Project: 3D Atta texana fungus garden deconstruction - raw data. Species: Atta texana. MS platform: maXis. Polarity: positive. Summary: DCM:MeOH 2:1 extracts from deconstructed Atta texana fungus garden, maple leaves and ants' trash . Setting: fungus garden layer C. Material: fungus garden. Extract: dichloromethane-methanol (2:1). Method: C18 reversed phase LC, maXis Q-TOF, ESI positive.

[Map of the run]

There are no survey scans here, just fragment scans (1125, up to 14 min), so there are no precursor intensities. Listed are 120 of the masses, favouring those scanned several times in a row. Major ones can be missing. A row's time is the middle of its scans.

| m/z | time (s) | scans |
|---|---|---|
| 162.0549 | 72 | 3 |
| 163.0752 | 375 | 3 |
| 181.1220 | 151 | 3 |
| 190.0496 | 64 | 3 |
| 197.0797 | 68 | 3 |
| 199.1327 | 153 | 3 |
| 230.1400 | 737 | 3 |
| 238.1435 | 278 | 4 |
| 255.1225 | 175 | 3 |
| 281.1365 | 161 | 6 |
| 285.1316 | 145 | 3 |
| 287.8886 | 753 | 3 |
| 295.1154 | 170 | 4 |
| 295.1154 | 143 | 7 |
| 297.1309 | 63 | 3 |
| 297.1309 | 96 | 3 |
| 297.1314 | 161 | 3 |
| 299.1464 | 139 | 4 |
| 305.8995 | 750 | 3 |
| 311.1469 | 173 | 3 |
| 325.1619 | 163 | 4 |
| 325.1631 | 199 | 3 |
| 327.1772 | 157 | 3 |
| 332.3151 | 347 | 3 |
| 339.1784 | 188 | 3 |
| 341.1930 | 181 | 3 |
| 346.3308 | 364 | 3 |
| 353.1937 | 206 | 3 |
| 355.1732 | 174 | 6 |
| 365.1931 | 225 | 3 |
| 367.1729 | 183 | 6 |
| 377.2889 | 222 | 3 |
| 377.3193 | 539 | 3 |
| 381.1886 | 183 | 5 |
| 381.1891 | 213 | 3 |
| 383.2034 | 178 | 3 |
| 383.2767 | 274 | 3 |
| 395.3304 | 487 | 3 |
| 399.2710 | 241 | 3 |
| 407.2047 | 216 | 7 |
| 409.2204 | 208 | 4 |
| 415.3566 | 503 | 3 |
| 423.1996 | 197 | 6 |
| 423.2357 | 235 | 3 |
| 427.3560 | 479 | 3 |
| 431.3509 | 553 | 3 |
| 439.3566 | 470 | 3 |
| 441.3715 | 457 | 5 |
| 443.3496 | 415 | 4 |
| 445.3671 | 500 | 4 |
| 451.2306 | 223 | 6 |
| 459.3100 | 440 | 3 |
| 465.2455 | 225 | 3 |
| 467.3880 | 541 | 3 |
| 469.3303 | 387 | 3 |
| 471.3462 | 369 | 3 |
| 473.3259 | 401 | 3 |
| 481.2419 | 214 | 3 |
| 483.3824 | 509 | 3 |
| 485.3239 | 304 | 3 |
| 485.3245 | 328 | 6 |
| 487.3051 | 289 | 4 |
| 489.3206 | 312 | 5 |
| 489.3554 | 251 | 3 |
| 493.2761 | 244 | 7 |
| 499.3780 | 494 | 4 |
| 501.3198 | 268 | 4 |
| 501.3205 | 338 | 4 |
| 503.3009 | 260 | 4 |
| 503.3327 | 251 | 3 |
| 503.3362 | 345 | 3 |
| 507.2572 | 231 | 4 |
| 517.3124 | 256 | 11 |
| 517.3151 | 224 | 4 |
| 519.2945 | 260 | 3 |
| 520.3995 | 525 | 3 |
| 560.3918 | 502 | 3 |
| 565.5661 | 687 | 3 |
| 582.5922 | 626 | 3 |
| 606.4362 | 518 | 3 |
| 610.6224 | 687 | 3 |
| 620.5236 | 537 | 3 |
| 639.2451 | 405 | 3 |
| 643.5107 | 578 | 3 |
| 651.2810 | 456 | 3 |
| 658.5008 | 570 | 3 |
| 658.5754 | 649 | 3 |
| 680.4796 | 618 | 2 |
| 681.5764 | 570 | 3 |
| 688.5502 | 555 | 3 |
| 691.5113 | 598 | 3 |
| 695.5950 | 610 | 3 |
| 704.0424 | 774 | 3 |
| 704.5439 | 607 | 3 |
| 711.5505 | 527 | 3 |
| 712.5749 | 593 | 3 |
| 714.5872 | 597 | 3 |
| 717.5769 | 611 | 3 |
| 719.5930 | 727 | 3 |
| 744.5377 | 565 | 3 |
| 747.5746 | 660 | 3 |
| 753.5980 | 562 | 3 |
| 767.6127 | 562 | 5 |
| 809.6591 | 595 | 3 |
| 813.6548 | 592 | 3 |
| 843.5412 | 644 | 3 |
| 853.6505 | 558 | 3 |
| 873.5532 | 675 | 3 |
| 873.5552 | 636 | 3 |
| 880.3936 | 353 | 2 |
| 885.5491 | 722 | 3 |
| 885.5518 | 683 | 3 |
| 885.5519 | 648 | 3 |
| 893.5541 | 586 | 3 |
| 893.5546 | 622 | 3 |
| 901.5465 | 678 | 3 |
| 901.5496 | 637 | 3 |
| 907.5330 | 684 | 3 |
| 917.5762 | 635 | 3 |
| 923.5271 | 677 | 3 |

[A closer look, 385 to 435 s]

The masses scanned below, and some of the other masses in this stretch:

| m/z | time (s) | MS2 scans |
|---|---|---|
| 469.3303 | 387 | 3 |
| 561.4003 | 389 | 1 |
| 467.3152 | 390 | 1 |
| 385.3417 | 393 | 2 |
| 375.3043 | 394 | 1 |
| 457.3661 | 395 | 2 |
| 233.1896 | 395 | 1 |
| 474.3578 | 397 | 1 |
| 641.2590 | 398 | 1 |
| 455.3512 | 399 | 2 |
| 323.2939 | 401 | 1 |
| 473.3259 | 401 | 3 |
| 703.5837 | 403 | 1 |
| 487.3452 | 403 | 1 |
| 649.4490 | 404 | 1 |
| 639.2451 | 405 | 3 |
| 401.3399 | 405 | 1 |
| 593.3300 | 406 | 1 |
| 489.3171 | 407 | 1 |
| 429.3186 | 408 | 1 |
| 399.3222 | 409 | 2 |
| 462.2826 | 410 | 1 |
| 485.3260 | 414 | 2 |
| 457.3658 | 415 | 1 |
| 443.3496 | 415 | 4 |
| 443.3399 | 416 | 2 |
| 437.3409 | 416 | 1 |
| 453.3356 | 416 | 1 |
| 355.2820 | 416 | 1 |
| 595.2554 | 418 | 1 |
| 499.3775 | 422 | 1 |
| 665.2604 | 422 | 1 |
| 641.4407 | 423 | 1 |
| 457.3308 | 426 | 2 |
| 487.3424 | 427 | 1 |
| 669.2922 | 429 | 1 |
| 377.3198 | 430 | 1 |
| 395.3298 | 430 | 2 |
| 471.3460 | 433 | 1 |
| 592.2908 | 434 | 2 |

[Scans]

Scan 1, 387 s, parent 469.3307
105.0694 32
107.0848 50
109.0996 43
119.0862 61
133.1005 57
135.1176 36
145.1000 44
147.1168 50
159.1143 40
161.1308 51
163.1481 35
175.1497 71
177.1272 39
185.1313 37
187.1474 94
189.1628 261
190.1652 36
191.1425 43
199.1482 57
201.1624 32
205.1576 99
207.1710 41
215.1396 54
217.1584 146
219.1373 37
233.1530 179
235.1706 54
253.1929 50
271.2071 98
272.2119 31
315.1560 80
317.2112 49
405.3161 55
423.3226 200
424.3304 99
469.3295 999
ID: Ion formula C30H45O4+; adduct and structure open. Class: Prenol lipids.
Peaks:
- 105.0694 C8H9+
- 107.0848 C8H11+
- 119.0862 C9H11+
- 135.1176 C10H15+
- 147.1168 C11H15+
- 163.1481 C12H19+
- 177.1272 C12H17O+
- 187.1474 C14H19+
- 189.1628 C14H21+
- 191.1425 C13H19O+
- 199.1482 C15H19+
- 205.1576 C14H21O+
- 217.1584 C15H21O+
- 219.1373 C14H19O2+
- 233.1530 C15H21O2+
- 317.2112 C20H29O3+
- 405.3161 C29H41O+ loss of CH2O2 + H2O
- 469.3295 precursor

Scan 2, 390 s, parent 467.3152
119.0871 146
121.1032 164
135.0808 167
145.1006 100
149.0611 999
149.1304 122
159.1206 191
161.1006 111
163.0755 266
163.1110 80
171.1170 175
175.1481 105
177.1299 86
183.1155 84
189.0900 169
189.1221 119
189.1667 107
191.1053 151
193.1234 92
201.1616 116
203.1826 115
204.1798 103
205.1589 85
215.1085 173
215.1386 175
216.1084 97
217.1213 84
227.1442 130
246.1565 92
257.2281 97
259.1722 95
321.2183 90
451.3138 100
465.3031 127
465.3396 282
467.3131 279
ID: Best ion formula, uncertain: C30H43O4+.

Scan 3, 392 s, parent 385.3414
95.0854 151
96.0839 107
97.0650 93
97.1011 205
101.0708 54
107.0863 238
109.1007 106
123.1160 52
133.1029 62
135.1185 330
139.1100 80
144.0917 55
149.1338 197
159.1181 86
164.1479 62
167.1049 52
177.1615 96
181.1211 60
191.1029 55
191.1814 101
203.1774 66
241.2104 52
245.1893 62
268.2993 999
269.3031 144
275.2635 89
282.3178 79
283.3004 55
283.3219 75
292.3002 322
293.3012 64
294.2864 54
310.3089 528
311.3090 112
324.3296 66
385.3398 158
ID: Best ion formula, uncertain: C22H45N2O3+. This scan alone may not settle the call.
Peaks:
- 95.0854 C7H11+
- 97.0650 C6H9O+
- 97.1011 C7H13+
- 101.0708 C4H9N2O+
- 107.0863 C8H11+
- 109.1007 C8H13+
- 123.1160 C9H15+
- 268.2993 C18H38N+
- 283.3004 C19H39O+
- 292.3002 C20H38N+ loss of C2H7NO3
- 310.3089 C20H40NO+ loss of C2H5NO2
- 385.3398 precursor

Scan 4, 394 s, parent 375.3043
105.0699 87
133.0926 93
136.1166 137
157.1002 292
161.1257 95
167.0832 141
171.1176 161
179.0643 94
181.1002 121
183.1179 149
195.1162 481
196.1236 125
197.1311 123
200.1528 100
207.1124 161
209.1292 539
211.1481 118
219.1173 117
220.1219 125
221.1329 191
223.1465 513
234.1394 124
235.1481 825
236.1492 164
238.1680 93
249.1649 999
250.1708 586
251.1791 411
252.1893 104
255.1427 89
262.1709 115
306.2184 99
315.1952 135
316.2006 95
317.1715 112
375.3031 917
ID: Best ion formula, uncertain: C28H39+. This ion alone may not settle the call.
Peaks:
- 105.0699 C8H9+
- 157.1002 C12H13+
- 171.1176 C13H15+
- 181.1002 C14H13+
- 195.1162 C15H15+
- 196.1236 C15H16+•
- 211.1481 C16H19+
- 219.1173 C17H15+
- 221.1329 C17H17+
- 234.1394 C18H18+•
- 235.1481 C18H19+
- 249.1649 C19H21+
- 250.1708 C19H22+•
- 251.1791 C19H23+
- 262.1709 C20H22+•
- 375.3031 precursor

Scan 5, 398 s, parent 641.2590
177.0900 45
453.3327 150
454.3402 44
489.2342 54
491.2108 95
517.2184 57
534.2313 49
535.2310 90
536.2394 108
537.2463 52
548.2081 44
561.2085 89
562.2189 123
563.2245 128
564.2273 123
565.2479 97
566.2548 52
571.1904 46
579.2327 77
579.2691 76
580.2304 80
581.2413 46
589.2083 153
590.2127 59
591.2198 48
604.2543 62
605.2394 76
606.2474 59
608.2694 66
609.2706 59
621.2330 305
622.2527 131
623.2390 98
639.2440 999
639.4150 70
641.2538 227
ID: Best ion formula, uncertain: C35H37N4O8+.

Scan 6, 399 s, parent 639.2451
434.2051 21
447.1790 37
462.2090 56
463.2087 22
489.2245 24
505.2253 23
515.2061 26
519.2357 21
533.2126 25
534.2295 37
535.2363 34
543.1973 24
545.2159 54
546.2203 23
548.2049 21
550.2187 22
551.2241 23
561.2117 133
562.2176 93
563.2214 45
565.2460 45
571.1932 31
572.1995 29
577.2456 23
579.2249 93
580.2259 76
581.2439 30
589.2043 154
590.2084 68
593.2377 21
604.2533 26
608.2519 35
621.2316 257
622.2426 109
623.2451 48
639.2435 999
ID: Likely formula C35H34N4O8 ([M+H]+, ion C35H35N4O8+). Class: Tetrapyrroles and derivatives.
Peaks:
- 505.2253 C31H29N4O3+
- 534.2295 C34H32NO5+
- 535.2363 C32H31N4O4+
- 550.2187 C29H32N3O8+ loss of C6H3N
- 561.2117 C33H29N4O5+ loss of C2H6O3
- 562.2176 C30H32N3O8+ loss of C5H3N
- 565.2460 C33H33N4O5+ loss of C2H2O3
- 571.1932 C31H29N3O8+•
- 572.1995 C31H30N3O8+ loss of C4H5N
- 577.2456 C34H33N4O5+ loss of CH2O3
- 579.2249 C33H31N4O6+ loss of C2H4O2
- 593.2377 C34H33N4O6+ loss of CH2O2
- 621.2316 C35H33N4O7+ loss of H2O
- 622.2426 C35H34N4O7+•
- 639.2435 precursor

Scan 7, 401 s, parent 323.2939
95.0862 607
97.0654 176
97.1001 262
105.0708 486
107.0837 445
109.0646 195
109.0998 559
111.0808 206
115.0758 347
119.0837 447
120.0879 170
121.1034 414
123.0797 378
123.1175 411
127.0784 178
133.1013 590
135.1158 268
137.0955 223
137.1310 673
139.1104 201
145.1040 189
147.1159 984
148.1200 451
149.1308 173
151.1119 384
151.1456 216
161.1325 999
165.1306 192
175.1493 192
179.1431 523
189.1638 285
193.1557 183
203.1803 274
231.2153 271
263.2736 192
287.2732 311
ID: Likely formula C21H38O2 ([M+H]+, ion C21H39O2+).
Peaks:
- 95.0862 C7H11+
- 97.0654 C6H9O+
- 105.0708 C8H9+
- 109.0646 C7H9O+
- 111.0808 C7H11O+
- 115.0758 C6H11O2+
- 123.0797 C8H11O+
- 123.1175 C9H15+
- 135.1158 C10H15+
- 137.0955 C9H13O+
- 147.1159 C11H15+
- 151.1119 C10H15O+
- 161.1325 C12H17+
- 179.1431 C12H19O+
- 263.2736 C19H35+ loss of C2H4O2
- 287.2732 C21H35+ loss of 2 H2O

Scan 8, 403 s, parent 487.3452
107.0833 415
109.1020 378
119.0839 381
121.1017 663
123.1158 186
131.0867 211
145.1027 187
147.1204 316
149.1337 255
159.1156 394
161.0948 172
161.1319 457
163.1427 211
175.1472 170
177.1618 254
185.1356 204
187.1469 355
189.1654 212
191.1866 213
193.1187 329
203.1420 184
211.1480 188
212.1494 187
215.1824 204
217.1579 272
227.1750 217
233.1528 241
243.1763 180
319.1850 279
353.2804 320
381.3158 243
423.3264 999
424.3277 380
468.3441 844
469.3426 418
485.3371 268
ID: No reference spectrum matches. Formula: undetermined. Fragments with one fitting formula: 161.1319 C12H17+.

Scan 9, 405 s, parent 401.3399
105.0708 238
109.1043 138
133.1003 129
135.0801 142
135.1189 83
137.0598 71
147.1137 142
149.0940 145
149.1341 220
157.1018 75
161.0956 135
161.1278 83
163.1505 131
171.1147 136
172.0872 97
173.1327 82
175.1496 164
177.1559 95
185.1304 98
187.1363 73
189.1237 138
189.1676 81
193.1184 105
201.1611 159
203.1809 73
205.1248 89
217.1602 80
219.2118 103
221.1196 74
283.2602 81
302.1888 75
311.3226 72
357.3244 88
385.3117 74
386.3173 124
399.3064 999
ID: Best ion formula, uncertain: C27H45O2+. This scan alone may not settle the call. Some main peaks are unassigned, so the spectrum may be mixed.

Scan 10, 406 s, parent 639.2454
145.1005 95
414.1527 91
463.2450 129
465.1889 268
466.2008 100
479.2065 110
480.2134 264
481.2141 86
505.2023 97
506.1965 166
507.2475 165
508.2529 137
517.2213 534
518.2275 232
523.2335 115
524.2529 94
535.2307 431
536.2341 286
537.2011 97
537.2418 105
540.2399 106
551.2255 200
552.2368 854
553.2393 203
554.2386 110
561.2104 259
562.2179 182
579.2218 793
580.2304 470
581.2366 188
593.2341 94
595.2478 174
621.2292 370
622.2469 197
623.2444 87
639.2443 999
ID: Likely formula C35H34N4O8 ([M+H]+, ion C35H35N4O8+). Class: Tetrapyrroles and derivatives.
Peaks:
- 145.1005 C11H13+
- 466.2008 C30H28NO4+
- 480.2134 C26H30N3O6+
- 506.1965 C32H28NO5+
- 524.2529 C32H34N3O4+
- 537.2011 C32H29N2O6+
- 540.2399 C33H34NO6+ loss of C2HN3O2
- 552.2368 C34H34NO6+ loss of CHN3O2
- 562.2179 C30H32N3O8+ loss of C5H3N
- 579.2218 C33H31N4O6+ loss of C2H4O2
- 639.2443 precursor

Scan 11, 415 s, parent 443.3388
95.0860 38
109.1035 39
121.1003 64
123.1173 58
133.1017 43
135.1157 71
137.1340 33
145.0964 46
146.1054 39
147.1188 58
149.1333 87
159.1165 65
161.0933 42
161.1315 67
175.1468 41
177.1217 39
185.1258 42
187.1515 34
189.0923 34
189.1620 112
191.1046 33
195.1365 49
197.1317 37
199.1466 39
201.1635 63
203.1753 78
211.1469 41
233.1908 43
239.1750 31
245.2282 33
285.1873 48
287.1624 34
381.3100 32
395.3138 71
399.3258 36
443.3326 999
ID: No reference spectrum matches. Formula: undetermined. Fragments with one fitting formula: 161.1315 C12H17+, 159.1165 C12H15+, 145.0964 C6H13N2O2+, 123.1173 C9H15+, 95.0860 C7H11+.

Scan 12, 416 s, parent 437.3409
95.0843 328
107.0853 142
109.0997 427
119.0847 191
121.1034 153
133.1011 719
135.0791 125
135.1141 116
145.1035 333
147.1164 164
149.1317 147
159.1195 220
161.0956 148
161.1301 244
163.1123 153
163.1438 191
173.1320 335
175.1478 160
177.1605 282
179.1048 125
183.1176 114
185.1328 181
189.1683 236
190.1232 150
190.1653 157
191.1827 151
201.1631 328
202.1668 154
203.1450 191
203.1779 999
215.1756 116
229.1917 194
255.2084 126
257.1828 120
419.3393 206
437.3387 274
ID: Ion formula C30H45O2+; adduct and structure open.

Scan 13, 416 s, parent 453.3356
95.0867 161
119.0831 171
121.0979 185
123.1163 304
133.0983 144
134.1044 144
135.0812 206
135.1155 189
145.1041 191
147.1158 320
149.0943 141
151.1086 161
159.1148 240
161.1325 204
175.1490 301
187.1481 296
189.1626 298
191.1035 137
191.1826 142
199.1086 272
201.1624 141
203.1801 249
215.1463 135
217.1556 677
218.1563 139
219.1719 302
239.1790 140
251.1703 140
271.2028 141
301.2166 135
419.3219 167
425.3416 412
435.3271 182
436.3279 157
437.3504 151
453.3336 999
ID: Ion formula C30H45O3+; adduct and structure open.

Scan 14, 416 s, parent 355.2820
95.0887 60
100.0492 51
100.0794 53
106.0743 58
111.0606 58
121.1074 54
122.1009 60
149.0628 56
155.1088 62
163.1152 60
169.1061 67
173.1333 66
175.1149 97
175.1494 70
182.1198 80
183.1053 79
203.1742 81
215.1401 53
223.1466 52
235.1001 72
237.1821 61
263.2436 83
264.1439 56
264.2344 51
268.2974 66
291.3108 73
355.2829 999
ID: Best ion formula, uncertain: C21H39O4+. This scan alone may not settle the call.

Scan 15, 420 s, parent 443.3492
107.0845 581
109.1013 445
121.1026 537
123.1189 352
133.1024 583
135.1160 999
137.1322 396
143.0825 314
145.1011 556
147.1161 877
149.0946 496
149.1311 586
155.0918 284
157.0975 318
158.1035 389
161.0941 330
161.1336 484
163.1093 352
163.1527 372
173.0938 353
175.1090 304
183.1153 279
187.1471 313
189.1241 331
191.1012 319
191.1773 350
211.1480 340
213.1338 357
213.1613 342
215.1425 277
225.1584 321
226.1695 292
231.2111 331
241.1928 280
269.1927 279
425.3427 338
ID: Ion formula C27H48NaO3+; adduct and structure open. This scan alone may not settle the call.
Peaks:
- 107.0845 C8H11+
- 109.1013 C8H13+
- 135.1160 C10H15+
- 137.1322 C10H17+
- 145.1011 C11H13+
- 147.1161 C11H15+
- 161.0941 C9H14NaO+
- 163.1093 C9H16NaO+
- 173.0938 C10H14NaO+
- 175.1090 C10H16NaO+
- 187.1471 C14H19+
- 189.1241 C11H18NaO+
- 211.1480 C16H19+
- 215.1425 C15H19O+
- 231.2111 C17H27+

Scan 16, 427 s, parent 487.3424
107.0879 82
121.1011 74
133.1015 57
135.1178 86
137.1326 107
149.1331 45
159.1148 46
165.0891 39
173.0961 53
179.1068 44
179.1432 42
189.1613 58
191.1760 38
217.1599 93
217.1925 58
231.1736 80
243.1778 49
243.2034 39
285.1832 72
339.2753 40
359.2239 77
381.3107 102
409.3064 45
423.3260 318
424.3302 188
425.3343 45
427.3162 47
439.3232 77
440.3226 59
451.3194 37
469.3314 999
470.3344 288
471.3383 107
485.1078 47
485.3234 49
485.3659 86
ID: Ion formula C30H47O5+; adduct and structure open. This scan alone may not settle the call.
Peaks:
- 137.1326 C10H17+
- 149.1331 C11H17+
- 173.0961 C12H13O+
- 179.1068 C11H15O2+
- 179.1432 C12H19O+
- 231.1736 C16H23O+
- 285.1832 C19H25O2+
- 423.3260 C29H43O2+ loss of CH2O2 + H2O
- 469.3314 C30H45O4+ loss of H2O
Candidates for C30H46O5 [M+H]+, with the chance of each:
- 0.17 Bridgesigenin A, CC1(CO)CC2C3=CCC4C5(C)CCC(O)C(C)(C)C5CCC4(C)C3(C)C3CC2(CC1O)C(=O)O3
- 0.04 Quillaic acid, CC1(C)CCC2(C(=O)O)C(O)CC3(C)C(=CCC4C5(C)CCC(O)C(C)(C=O)C5CCC43C)C2C1
- 0.79 none of these

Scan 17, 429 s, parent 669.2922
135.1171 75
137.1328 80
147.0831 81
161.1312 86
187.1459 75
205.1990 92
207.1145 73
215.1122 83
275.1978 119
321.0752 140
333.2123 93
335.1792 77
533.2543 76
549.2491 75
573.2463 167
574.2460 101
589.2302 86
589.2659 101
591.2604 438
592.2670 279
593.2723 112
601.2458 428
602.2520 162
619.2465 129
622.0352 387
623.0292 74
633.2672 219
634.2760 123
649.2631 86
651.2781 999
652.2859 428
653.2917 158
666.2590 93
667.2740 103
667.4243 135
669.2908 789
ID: Best ion formula, uncertain: C37H41N4O8+.
Peaks:
- 135.1171 C10H15+
- 137.1328 C10H17+
- 275.1978 C13H27N2O4+
- 333.2123 C14H29N4O5+
- 335.1792 C26H23+
- 589.2659 C32H37N4O7+ loss of C5H4O
- 591.2604 C35H35N4O5+ loss of C2H6O3
- 601.2458 C36H33N4O5+
- 633.2672 C37H37N4O6+ loss of 2 H2O
- 634.2760 C37H38N4O6+•
- 651.2781 C37H39N4O7+ loss of H2O
- 652.2859 C37H40N4O7+•
- 669.2908 precursor

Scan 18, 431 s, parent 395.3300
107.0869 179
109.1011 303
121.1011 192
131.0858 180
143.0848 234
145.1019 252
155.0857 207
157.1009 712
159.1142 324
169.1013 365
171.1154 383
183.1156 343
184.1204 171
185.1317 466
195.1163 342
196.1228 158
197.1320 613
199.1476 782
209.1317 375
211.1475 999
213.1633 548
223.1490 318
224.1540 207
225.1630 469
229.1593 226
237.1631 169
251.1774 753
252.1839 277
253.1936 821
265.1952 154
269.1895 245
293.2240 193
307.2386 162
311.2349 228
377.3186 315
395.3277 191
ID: Ion formula C28H43O+; adduct and structure open. Class: Steroids and steroid derivatives.
Peaks:
- 109.1011 C8H13+
- 131.0858 C10H11+
- 143.0848 C11H11+
- 145.1019 C11H13+
- 155.0857 C12H11+
- 157.1009 C12H13+
- 169.1013 C13H13+
- 185.1317 C14H17+
- 195.1163 C15H15+
- 197.1320 C15H17+
- 199.1476 C15H19+
- 209.1317 C16H17+
- 211.1475 C16H19+
- 213.1633 C16H21+
- 223.1490 C17H19+
- 225.1630 C17H21+
- 229.1593 C16H21O+
- 237.1631 C18H21+
- 253.1936 C19H25+
- 265.1952 C20H25+
- 269.1895 C19H25O+
- 377.3186 C28H41+ loss of H2O
- 395.3277 precursor
Candidates, with the chance of each:
- 0.16 Cerevisterol, CC(C)C(C)C=CC(C)C1CCC2C3=CC(O)C4(O)CC(O)CCC4(C)C3CCC21C as [M+H-2H2O]+
- 0.14 ergosta-5,7,22,24(28)-tetraen-3beta-ol, C=C(C=CC(C)C1CCC2C3=CC=C4CC(O)CCC4(C)C3CCC21C)C(C)C as [M+H]+
- 0.06 2beta,3beta,12alpha-trihydroxyergosta-7,22-diene, CC(C)C(C)C=CC(C)C1CCC2C3=CCC4CC(O)C(O)CC4(C)C3CC(O)C21C as [M+H-2H2O]+
- 0.64 none of these

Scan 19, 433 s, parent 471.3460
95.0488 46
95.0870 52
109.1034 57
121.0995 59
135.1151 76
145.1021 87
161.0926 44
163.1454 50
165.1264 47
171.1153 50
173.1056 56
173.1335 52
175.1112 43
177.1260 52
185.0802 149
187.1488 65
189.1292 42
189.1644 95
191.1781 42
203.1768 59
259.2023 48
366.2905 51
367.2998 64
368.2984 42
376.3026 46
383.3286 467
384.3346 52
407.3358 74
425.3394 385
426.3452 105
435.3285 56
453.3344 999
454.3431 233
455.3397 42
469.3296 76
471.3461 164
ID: Likely formula C30H46O4 ([M+H]+, ion C30H47O4+).
Peaks:
- 95.0488 C6H7O+
- 165.1264 C11H17O+
- 175.1112 C12H15O+
- 185.0802 C9H13O4+
- 187.1488 C14H19+
- 189.1644 C14H21+
- 367.2998 C26H39O+
- 383.3286 C27H43O+ loss of C3H4O3
- 425.3394 C29H45O2+ loss of CH2O2
- 453.3344 C30H45O3+ loss of H2O
- 454.3431 C30H46O3+•
- 471.3461 precursor

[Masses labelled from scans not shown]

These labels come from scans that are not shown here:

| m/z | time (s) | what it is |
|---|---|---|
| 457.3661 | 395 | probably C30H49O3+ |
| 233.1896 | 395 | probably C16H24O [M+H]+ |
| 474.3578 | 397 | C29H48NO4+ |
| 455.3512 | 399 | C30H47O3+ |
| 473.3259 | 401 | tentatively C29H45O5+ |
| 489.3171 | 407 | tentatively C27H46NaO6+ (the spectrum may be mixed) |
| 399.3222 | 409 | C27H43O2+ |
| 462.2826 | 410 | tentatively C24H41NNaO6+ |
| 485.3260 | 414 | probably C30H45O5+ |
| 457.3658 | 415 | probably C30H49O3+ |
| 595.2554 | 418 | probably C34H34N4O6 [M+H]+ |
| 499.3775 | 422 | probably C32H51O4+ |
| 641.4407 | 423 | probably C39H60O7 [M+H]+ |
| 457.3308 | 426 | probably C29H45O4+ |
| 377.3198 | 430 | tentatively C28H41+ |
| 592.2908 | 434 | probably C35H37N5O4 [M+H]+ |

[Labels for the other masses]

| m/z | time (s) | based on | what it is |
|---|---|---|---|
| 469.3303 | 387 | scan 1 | C30H45O4+ |
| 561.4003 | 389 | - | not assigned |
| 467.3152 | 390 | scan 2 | tentatively C30H43O4+ |
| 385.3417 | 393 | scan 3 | tentatively C22H45N2O3+ |
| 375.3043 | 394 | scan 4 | tentatively C28H39+ |
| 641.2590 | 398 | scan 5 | tentatively C35H37N4O8+ |
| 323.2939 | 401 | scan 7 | probably C21H38O2 [M+H]+ |
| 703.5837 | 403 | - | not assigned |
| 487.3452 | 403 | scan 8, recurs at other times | not assigned (perhaps background, or a peak's tail) |
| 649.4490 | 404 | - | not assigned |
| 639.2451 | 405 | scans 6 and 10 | probably C35H34N4O8 [M+H]+ |
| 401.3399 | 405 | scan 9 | tentatively C27H45O2+ (the spectrum may be mixed) |
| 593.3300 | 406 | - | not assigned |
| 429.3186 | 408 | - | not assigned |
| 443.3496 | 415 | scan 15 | probably C27H48NaO3+ |
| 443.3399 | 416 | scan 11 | not assigned |
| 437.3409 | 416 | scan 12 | probably C30H45O2+ |
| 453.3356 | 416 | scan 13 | probably C30H45O3+ |
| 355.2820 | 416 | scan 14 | tentatively C21H39O4+ |
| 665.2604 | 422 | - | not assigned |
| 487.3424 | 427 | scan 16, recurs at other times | probably C30H47O5+ (perhaps background, or a peak's tail) |
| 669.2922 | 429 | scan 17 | tentatively C37H41N4O8+ |
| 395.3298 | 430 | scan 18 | C28H43O+ |
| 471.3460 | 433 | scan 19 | probably C30H46O4 [M+H]+ |